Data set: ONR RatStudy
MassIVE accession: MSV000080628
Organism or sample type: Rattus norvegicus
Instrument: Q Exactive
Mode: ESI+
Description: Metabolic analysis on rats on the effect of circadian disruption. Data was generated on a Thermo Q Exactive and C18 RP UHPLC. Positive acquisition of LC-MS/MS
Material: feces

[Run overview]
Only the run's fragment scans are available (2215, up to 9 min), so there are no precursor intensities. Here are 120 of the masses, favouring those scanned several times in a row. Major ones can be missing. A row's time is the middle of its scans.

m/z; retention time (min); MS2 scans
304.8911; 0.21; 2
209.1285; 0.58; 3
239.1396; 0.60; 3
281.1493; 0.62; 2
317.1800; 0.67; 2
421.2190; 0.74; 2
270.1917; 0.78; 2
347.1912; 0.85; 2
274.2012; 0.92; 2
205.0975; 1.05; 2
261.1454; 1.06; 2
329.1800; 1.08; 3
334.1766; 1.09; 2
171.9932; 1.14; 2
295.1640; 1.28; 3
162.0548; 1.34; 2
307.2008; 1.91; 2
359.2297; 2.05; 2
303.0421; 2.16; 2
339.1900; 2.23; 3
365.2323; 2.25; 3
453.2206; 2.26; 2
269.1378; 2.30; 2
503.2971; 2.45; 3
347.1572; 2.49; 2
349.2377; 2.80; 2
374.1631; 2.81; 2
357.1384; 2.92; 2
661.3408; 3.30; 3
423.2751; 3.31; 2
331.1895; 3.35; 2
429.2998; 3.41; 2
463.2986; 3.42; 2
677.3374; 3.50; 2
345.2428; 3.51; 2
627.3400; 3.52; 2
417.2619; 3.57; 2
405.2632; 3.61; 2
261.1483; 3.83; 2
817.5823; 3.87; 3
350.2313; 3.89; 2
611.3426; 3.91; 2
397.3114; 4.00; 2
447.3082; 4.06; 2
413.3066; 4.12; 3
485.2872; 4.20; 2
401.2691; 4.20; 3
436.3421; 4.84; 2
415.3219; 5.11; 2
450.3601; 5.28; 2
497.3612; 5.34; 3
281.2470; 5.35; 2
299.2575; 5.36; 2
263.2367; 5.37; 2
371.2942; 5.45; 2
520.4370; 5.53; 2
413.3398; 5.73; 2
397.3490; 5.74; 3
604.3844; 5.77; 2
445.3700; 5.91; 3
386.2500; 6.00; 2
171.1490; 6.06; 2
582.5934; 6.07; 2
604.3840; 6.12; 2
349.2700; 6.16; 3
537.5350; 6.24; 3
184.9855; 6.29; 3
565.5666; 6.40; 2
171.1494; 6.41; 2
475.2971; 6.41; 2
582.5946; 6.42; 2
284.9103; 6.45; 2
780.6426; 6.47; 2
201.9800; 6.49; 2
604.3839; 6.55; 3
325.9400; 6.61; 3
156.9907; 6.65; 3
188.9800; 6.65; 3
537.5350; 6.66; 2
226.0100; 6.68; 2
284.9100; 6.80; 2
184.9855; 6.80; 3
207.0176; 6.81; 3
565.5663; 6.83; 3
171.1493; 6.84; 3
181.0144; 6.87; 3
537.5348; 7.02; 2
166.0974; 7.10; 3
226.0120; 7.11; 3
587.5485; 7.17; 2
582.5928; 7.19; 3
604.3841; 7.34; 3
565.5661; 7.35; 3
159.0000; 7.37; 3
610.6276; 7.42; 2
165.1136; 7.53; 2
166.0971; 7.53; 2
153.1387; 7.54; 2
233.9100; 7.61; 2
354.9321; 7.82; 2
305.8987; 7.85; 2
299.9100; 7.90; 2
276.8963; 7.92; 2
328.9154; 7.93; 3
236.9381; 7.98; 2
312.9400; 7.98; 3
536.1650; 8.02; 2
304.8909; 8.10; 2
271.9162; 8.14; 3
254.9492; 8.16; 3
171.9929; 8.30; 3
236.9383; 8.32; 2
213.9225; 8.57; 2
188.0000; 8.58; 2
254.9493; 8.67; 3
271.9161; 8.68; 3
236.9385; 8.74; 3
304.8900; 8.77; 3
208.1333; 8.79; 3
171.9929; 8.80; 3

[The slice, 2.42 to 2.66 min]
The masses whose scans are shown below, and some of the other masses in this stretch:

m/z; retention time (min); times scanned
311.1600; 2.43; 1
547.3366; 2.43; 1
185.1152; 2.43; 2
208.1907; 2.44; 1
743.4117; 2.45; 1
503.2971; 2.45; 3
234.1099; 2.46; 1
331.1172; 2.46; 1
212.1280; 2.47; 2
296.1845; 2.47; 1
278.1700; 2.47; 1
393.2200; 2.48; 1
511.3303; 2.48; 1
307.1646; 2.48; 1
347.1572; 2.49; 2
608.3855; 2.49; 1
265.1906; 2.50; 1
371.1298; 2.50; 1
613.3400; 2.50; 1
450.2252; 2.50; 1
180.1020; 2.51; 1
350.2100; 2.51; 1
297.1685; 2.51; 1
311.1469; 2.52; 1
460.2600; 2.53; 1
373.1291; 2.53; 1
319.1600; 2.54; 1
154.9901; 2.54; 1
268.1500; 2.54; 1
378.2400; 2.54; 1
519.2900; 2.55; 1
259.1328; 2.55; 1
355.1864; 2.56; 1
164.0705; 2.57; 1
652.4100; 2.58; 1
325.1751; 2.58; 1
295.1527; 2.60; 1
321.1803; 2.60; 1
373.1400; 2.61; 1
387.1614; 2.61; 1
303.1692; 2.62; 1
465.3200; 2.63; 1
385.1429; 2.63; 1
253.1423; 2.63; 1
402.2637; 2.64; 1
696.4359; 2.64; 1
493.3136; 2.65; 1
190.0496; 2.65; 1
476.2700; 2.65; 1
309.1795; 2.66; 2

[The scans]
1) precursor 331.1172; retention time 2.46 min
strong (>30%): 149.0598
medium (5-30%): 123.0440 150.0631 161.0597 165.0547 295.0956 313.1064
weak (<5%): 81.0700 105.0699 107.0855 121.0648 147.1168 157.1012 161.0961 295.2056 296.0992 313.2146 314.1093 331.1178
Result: C18H19O6+; most likely C18H18O6 as [M+H]+. No structure assigned. Estimated probability 0.96.
Annotated peaks:
- 123.0440: C7H7O2+
- 149.0598: C9H9O2+ loss of C9H10O4
- 161.0597: C10H9O2+ loss of C8H10O4
- 161.0961: C11H13O+ loss of C7H6O5
- 165.0547: C9H9O3+ loss of C9H10O3
- 295.0956: C18H15O4+ loss of 2 H2O
- 313.1064: C18H17O5+ loss of H2O
- 331.1178: C18H19O6+ (precursor)
Structure candidates for C18H18O6 [M+H]+, most likely first:
- 3,4-bis[(3,4-dihydroxyphenyl)methyl]oxolan-2-one, O=C1OCC(Cc2ccc(O)c(O)c2)C1Cc1ccc(O)c(O)c1 0.13
- O=C1OCC(Cc2cc(O)cc(O)c2)C1Cc1cc(O)cc(O)c1 (in silico) 0.06
- not listed 0.81

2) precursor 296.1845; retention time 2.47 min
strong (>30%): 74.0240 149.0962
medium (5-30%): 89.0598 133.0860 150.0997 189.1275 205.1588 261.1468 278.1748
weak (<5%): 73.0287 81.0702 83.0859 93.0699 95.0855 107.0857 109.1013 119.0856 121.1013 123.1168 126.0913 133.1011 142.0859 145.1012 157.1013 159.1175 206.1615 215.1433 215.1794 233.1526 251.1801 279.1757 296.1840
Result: C16H26NO4+; most likely C16H25NO4 as [M+H]+. No structure assigned. Estimated probability 0.85.
Annotated peaks:
- 73.0287: C3H5O2+
- 74.0240: C2H4NO2+
- 149.0962: C10H13O+ loss of C6H13NO3
- 189.1275: C13H17O+ loss of C3H9NO3
- 205.1588: C14H21O+ loss of C2H5NO3
- 261.1468: C16H21O3+ loss of H2O + NH3
- 278.1748: C16H24NO3+ loss of H2O
- 296.1840: C16H26NO4+ (precursor)

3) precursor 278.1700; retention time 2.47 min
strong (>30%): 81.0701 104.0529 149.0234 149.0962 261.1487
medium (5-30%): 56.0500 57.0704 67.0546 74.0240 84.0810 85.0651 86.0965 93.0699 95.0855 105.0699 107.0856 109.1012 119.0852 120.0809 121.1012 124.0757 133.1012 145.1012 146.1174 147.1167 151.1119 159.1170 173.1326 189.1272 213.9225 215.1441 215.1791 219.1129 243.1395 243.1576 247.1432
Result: Low-mass fragments fit 173.1326 C13H17+, 159.1170 C12H15+, 147.1167 C11H15+, 145.1012 C11H13+, 133.1012 C10H13+, 120.0809 C8H10N+, 119.0852 C9H11+, 109.1012 C8H13+, 107.0856 C8H11+, 105.0699 C8H9+, 95.0855 C7H11+, 93.0699 C7H9+, 86.0965 C5H12N+, 85.0651 C5H9O+, 84.0810 C5H10N+, 81.0701 C6H9+, 74.0240 C2H4NO2+, 67.0546 C5H7+, 57.0704 C4H9+, 56.0500 C3H6N+. Possible markers: 120.0809 (phenylalanine immonium), 86.0965 (leucine or isoleucine immonium). Formula: undetermined. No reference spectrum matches.

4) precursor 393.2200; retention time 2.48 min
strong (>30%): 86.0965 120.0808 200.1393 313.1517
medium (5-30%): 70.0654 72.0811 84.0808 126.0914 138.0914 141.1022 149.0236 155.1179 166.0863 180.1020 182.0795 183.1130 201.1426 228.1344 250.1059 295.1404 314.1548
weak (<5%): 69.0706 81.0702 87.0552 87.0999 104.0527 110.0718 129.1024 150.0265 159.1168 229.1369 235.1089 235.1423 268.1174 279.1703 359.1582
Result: Low-mass fragments fit 120.0808 C8H10N+, 86.0965 C5H12N+, 84.0808 C5H10N+, 72.0811 C4H10N+, 70.0654 C4H8N+. Possible markers: 120.0808 (phenylalanine immonium), 86.0965 (leucine or isoleucine immonium). Formula: undetermined. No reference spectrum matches.

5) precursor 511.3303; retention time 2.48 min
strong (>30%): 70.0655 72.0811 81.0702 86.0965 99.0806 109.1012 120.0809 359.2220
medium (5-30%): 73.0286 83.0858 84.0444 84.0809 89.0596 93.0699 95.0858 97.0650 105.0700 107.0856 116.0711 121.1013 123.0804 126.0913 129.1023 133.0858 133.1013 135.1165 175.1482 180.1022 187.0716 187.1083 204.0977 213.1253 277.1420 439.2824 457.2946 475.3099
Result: [M+H]+ of C34H42N2O2; best candidate, uncertain: Ridaifen-B, CCC(=C(c1ccc(OCCN2CCCC2)cc1)c1ccc(OCCN2CCCC2)cc1)c1ccccc1. This scan alone may not settle the call. Estimated probability 0.61.
Annotated peaks:
- 70.0655: C4H8N+
- 72.0811: C4H10N+
- 73.0286: C3H5O2+
- 81.0702: C6H9+
- 83.0858: C6H11+
- 84.0444: C4H6NO+
- 84.0809: C5H10N+
- 86.0965: C5H12N+
- 93.0699: C7H9+
- 95.0858: C7H11+
- 97.0650: C6H9O+
- 99.0806: C6H11O+
- 105.0700: C8H9+
- 107.0856: C8H11+
- 109.1012: C8H13+
- 116.0711: C5H10NO2+
- 120.0809: C8H10N+
- 123.0804: C8H11O+
- 126.0913: C7H12NO+
- 129.1023: C6H13N2O+
- 133.1013: C10H13+
- 135.1165: C10H15+
- 175.1482: C13H19+
- 180.1022: C10H14NO2+
- 359.2220: C25H29NO+•
- 457.2946: C31H39NO2+•
- 475.3099: C34H39N2+ loss of 2 H2O
Structure candidates for C34H42N2O2 [M+H]+, most likely first:
- Ridaifen-B, CCC(=C(c1ccc(OCCN2CCCC2)cc1)c1ccc(OCCN2CCCC2)cc1)c1ccccc1 0.61
- not listed 0.39

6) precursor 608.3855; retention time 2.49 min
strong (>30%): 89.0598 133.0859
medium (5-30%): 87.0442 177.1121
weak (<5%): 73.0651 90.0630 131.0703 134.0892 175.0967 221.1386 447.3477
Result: C26H54O14, [M+NH4]+: HO-PEG13-OH or an isomer (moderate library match). OCCOCCOCCOCCOCCOCCOCCOCCOCCOCCOCCOCCOCCO.
Annotated peaks:
- 73.0651: C4H9O+
- 87.0442: C4H7O2+
- 89.0598: C4H9O2+
- 133.0859: C6H13O3+
- 177.1121: C8H17O4+
- 221.1386: C10H21O5+

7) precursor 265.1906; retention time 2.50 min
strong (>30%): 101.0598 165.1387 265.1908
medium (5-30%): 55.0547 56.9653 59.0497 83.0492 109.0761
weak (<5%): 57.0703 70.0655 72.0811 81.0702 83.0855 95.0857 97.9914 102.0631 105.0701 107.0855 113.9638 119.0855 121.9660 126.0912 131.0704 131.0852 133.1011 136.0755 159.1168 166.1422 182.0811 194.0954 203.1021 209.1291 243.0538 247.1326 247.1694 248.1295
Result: Low-mass fragments fit 165.1387 C10H17N2+, 109.0761 C6H9N2+, 105.0701 C8H9+, 95.0857 C7H11+, 81.0702 C6H9+, 72.0811 C4H10N+, 59.0497 C3H7O+, 55.0547 C4H7+. Ranked ion formulas (unconfirmed): C15H25N2O2+ 0.35. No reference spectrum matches.

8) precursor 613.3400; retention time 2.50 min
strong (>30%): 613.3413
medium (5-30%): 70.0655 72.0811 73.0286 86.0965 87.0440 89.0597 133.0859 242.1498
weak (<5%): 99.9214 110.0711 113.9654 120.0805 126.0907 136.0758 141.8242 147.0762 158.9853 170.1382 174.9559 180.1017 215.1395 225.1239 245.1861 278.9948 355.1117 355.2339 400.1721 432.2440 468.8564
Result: Appears at about the same time as scan 6, and the two masses fit one molecule, C26H54O14, as [M+NH4]+ there and [M+Na]+ here. From this scan alone: Low-mass fragments fit 147.0762 C5H11N2O3+, 120.0805 C8H10N+, 89.0597 C4H9O2+, 87.0440 C4H7O2+, 86.0965 C5H12N+, 73.0286 C3H5O2+, 72.0811 C4H10N+, 70.0655 C4H8N+. Possible markers: 89.0597 (polyethylene glycol unit), 86.0965 (leucine or isoleucine immonium), 70.0655 (proline immonium). Formula: undetermined. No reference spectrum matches.

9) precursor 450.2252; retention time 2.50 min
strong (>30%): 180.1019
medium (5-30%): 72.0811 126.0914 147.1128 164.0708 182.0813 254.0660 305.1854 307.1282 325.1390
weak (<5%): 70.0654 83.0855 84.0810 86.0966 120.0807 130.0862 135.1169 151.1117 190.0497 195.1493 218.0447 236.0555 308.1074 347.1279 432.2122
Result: Tentative composition C22H32N3O7+. Estimated probability 0.69.
Annotated peaks:
- 70.0654: C4H8N+
- 72.0811: C4H10N+
- 126.0914: C7H12NO+
- 147.1128: C6H15N2O2+
- 164.0708: C9H10NO2+
- 180.1019: C10H14NO2+
- 182.0813: C9H12NO3+
- 195.1493: C11H19N2O+
- 254.0660: C11H12NO6+ loss of C11H20N2O
- 305.1854: C17H25N2O3+ loss of C5H7NO4
- 307.1282: C15H19N2O5+ loss of C7H13NO2
- 325.1390: C15H21N2O6+ loss of C7H11NO

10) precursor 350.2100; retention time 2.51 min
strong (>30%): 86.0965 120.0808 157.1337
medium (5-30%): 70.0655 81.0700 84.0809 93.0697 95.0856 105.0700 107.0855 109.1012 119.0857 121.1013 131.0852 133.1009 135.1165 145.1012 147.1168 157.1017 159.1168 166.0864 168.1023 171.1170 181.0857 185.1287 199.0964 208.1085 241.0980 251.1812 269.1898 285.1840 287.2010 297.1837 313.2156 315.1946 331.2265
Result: Low-mass fragments fit 171.1170 C13H15+, 159.1168 C12H15+, 157.1017 C12H13+, 147.1168 C11H15+, 145.1012 C11H13+, 135.1165 C10H15+, 133.1009 C10H13+, 131.0852 C10H11+, 120.0808 C8H10N+, 119.0857 C9H11+, 109.1012 C8H13+, 107.0855 C8H11+, 105.0700 C8H9+, 95.0856 C7H11+, 93.0697 C7H9+, 86.0965 C5H12N+, 84.0809 C5H10N+, 81.0700 C6H9+, 70.0655 C4H8N+. Possible markers: 120.0808 (phenylalanine immonium), 86.0965 (leucine or isoleucine immonium). Formula: undetermined. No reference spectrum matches.

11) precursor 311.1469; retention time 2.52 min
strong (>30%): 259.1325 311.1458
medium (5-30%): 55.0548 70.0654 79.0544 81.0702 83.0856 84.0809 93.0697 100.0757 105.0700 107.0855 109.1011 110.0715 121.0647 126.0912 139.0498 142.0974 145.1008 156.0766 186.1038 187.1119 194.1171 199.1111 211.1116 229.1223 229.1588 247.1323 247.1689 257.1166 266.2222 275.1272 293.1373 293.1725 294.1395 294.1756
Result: Losses from the precursor: H2O to 293.1373, 2 H2O to 275.1272. Low-mass fragments fit 145.1008 C11H13+, 139.0498 C6H7N2O2+, 109.1011 C8H13+, 107.0855 C8H11+, 105.0700 C8H9+, 93.0697 C7H9+, 84.0809 C5H10N+, 83.0856 C6H11+, 81.0702 C6H9+, 79.0544 C6H7+, 70.0654 C4H8N+, 55.0548 C4H7+. Formula: undetermined. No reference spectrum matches.

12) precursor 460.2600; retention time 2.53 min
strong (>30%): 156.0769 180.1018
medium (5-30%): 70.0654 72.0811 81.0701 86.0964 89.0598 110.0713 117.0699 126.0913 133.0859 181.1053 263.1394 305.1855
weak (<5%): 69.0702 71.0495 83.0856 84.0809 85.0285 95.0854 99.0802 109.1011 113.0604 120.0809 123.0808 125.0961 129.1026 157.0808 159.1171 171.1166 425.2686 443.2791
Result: Low-mass fragments fit 117.0699 C9H9+, 89.0598 C4H9O2+, 86.0964 C5H12N+, 81.0701 C6H9+, 72.0811 C4H10N+, 70.0654 C4H8N+. Ranked ion formulas (unconfirmed): C28H34N3O3+ 0.19. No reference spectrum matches.

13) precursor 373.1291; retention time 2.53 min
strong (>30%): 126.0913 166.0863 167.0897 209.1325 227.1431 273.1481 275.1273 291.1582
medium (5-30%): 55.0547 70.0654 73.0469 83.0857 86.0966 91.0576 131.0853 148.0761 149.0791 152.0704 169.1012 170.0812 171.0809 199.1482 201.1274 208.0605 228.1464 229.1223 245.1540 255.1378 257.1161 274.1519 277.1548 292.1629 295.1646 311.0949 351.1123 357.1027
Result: Low-mass fragments fit 169.1012 C13H13+, 131.0853 C10H11+, 86.0966 C5H12N+, 83.0857 C6H11+, 70.0654 C4H8N+, 55.0547 C4H7+. Formula: undetermined. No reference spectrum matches.

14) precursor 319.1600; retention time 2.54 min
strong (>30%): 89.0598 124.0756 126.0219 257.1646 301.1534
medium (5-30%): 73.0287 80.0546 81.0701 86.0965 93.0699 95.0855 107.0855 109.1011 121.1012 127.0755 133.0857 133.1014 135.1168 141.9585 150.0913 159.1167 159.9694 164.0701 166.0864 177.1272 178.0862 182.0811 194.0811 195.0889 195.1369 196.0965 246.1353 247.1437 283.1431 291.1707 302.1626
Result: Low-mass fragments fit 109.1011 C8H13+, 107.0855 C8H11+, 95.0855 C7H11+, 93.0699 C7H9+, 89.0598 C4H9O2+, 86.0965 C5H12N+, 81.0701 C6H9+, 73.0287 C3H5O2+. Possible markers: 89.0598 (polyethylene glycol unit). Formula: undetermined. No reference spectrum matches.

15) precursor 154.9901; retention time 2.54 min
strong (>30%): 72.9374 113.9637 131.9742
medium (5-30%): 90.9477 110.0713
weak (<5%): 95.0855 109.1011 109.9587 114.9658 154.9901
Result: Likely inorganic or metal-containing ion. Estimated probability 0.80.

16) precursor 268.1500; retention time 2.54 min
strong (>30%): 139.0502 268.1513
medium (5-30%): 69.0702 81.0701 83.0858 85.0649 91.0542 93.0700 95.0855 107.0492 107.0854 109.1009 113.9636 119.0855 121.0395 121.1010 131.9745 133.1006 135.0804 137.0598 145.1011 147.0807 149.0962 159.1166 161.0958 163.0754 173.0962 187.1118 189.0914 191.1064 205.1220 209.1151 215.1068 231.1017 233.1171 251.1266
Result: Tentative composition C12H23NNaO4+. Another ion of the same compound would help confirm this.

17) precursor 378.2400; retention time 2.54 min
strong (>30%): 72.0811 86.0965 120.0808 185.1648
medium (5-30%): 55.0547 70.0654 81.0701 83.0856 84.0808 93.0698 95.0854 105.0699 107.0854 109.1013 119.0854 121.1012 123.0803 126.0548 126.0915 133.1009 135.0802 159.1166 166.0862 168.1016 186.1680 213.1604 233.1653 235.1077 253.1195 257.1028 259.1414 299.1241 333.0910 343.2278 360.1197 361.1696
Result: [M+H]+ of C20H31N3O4; a weak lead is Val-Ile-Phe, CCC(C)C(NC(=O)C(N)C(C)C)C(=O)NC(Cc1ccccc1)C(=O)O or something close to it. Estimated probability 0.51.
Annotated peaks:
- 55.0547: C4H7+
- 70.0654: C4H8N+
- 72.0811: C4H10N+
- 81.0701: C6H9+
- 83.0856: C6H11+
- 84.0808: C5H10N+
- 86.0965: C5H12N+
- 93.0698: C7H9+
- 95.0854: C7H11+
- 105.0699: C8H9+
- 107.0854: C8H11+
- 109.1013: C8H13+
- 119.0854: C9H11+
- 120.0808: C8H10N+
- 123.0803: C8H11O+
- 126.0548: C6H8NO2+
- 126.0915: C7H12NO+
- 133.1009: C10H13+
- 135.0802: C9H11O+
- 159.1166: C12H15+
- 166.0862: C9H12NO2+
- 168.1016: C9H14NO2+
- 185.1648: C10H21N2O+ loss of C10H11NO3
- 213.1604: C11H21N2O2+ loss of C9H11NO2
- 233.1653: C14H21N2O+ loss of C6H11NO3
- 235.1077: C12H15N2O3+ loss of C8H17NO
- 253.1195: C12H17N2O4+ loss of C8H15N

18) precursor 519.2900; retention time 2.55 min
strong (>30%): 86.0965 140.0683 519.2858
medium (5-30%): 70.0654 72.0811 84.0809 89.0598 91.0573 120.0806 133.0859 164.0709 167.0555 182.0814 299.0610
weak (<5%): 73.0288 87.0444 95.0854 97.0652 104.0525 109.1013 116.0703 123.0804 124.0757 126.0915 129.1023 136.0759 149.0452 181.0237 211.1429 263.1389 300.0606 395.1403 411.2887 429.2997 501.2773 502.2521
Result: Low-mass fragments fit 120.0806 C8H10N+, 116.0703 C5H10NO2+, 109.1013 C8H13+, 97.0652 C6H9O+, 95.0854 C7H11+, 89.0598 C4H9O2+, 87.0444 C4H7O2+, 86.0965 C5H12N+, 84.0809 C5H10N+, 73.0288 C3H5O2+, 72.0811 C4H10N+, 70.0654 C4H8N+. Possible markers: 120.0806 (phenylalanine immonium), 89.0598 (polyethylene glycol unit), 86.0965 (leucine or isoleucine immonium). Formula: undetermined. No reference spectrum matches.

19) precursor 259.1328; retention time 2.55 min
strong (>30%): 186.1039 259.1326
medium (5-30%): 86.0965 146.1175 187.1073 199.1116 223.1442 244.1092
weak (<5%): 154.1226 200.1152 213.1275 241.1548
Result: Losses from the precursor: C2H4O2 to 199.1116. Low-mass fragments fit 86.0965 C5H12N+. Possible markers: 86.0965 (leucine or isoleucine immonium). Formula: undetermined. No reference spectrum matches.

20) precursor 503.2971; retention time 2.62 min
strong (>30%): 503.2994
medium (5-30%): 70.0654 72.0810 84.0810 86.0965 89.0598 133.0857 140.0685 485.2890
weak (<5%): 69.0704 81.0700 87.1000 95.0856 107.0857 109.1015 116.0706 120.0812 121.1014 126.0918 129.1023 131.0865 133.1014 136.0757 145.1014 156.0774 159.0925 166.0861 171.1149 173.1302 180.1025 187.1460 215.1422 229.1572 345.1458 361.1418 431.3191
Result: Losses from the precursor: H2O to 485.2890. Low-mass fragments fit 145.1014 C11H13+, 133.1014 C10H13+, 131.0865 C10H11+, 126.0918 C7H12NO+, 120.0812 C8H10N+, 116.0706 C5H10NO2+, 109.1015 C8H13+, 107.0857 C8H11+, 95.0856 C7H11+, 89.0598 C4H9O2+, 86.0965 C5H12N+, 84.0810 C5H10N+, 81.0700 C6H9+, 72.0810 C4H10N+, 70.0654 C4H8N+, 69.0704 C5H9+. Possible markers: 120.0812 (phenylalanine immonium), 89.0598 (polyethylene glycol unit), 86.0965 (leucine or isoleucine immonium). Formula: undetermined. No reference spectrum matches.

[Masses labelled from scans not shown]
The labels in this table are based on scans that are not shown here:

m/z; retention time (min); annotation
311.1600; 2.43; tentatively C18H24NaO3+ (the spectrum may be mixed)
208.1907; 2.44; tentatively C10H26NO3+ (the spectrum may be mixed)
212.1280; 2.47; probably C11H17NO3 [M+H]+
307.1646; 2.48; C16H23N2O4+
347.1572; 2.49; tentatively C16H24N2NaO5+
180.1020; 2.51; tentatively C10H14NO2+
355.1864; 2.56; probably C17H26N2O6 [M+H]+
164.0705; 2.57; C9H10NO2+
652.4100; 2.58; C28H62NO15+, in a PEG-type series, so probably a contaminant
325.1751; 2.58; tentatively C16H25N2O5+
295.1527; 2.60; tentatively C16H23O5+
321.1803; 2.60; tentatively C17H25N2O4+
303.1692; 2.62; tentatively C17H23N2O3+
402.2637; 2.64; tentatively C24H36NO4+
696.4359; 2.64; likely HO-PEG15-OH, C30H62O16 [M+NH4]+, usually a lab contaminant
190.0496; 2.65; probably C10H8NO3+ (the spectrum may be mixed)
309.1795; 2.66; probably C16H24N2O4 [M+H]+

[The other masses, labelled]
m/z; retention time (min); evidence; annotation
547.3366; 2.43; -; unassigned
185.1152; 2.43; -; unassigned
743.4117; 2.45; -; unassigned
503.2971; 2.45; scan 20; unassigned
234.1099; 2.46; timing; probably [M+Na]+ of the molecule that gives 212.1280 (C11H17NO3)
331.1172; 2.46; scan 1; probably C18H18O6 [M+H]+
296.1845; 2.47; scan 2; probably C16H25NO4 [M+H]+
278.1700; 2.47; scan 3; unassigned
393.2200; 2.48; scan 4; unassigned
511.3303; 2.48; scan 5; tentatively Ridaifen-B, C34H42N2O2 [M+H]+
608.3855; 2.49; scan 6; tentatively HO-PEG13-OH or an isomer, C26H54O14 [M+NH4]+, usually a lab contaminant
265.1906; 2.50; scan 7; unassigned
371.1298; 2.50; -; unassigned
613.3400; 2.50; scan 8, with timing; probably [M+Na]+ of the molecule that gives 608.3855 (tentatively HO-PEG13-OH or an isomer), usually a lab contaminant
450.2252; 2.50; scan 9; tentatively C22H32N3O7+
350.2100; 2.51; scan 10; unassigned
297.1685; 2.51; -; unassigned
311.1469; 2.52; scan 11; unassigned
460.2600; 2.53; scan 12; unassigned
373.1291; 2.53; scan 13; unassigned
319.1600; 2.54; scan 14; unassigned
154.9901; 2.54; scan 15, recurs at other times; probably an inorganic or metal-containing ion (perhaps background, or a peak's tail)
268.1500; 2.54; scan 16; tentatively C12H23NNaO4+
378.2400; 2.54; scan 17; tentatively Val-Ile-Phe or an isomer, C20H31N3O4 [M+H]+
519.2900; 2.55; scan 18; unassigned
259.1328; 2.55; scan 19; unassigned
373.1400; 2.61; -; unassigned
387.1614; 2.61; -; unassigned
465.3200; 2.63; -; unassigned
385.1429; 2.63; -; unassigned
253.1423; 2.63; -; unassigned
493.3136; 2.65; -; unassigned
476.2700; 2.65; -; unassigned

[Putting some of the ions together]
- At 2.47 min, 2 masses probably come from one molecule, C11H17NO3: 212.1280 [M+H]+ and 234.1099 [M+Na]+.
- At 2.49 min, 2 masses probably come from one molecule, tentatively HO-PEG13-OH or an isomer (C26H54O14), usually a lab contaminant: 608.3855 [M+NH4]+ and 613.3400 [M+Na]+.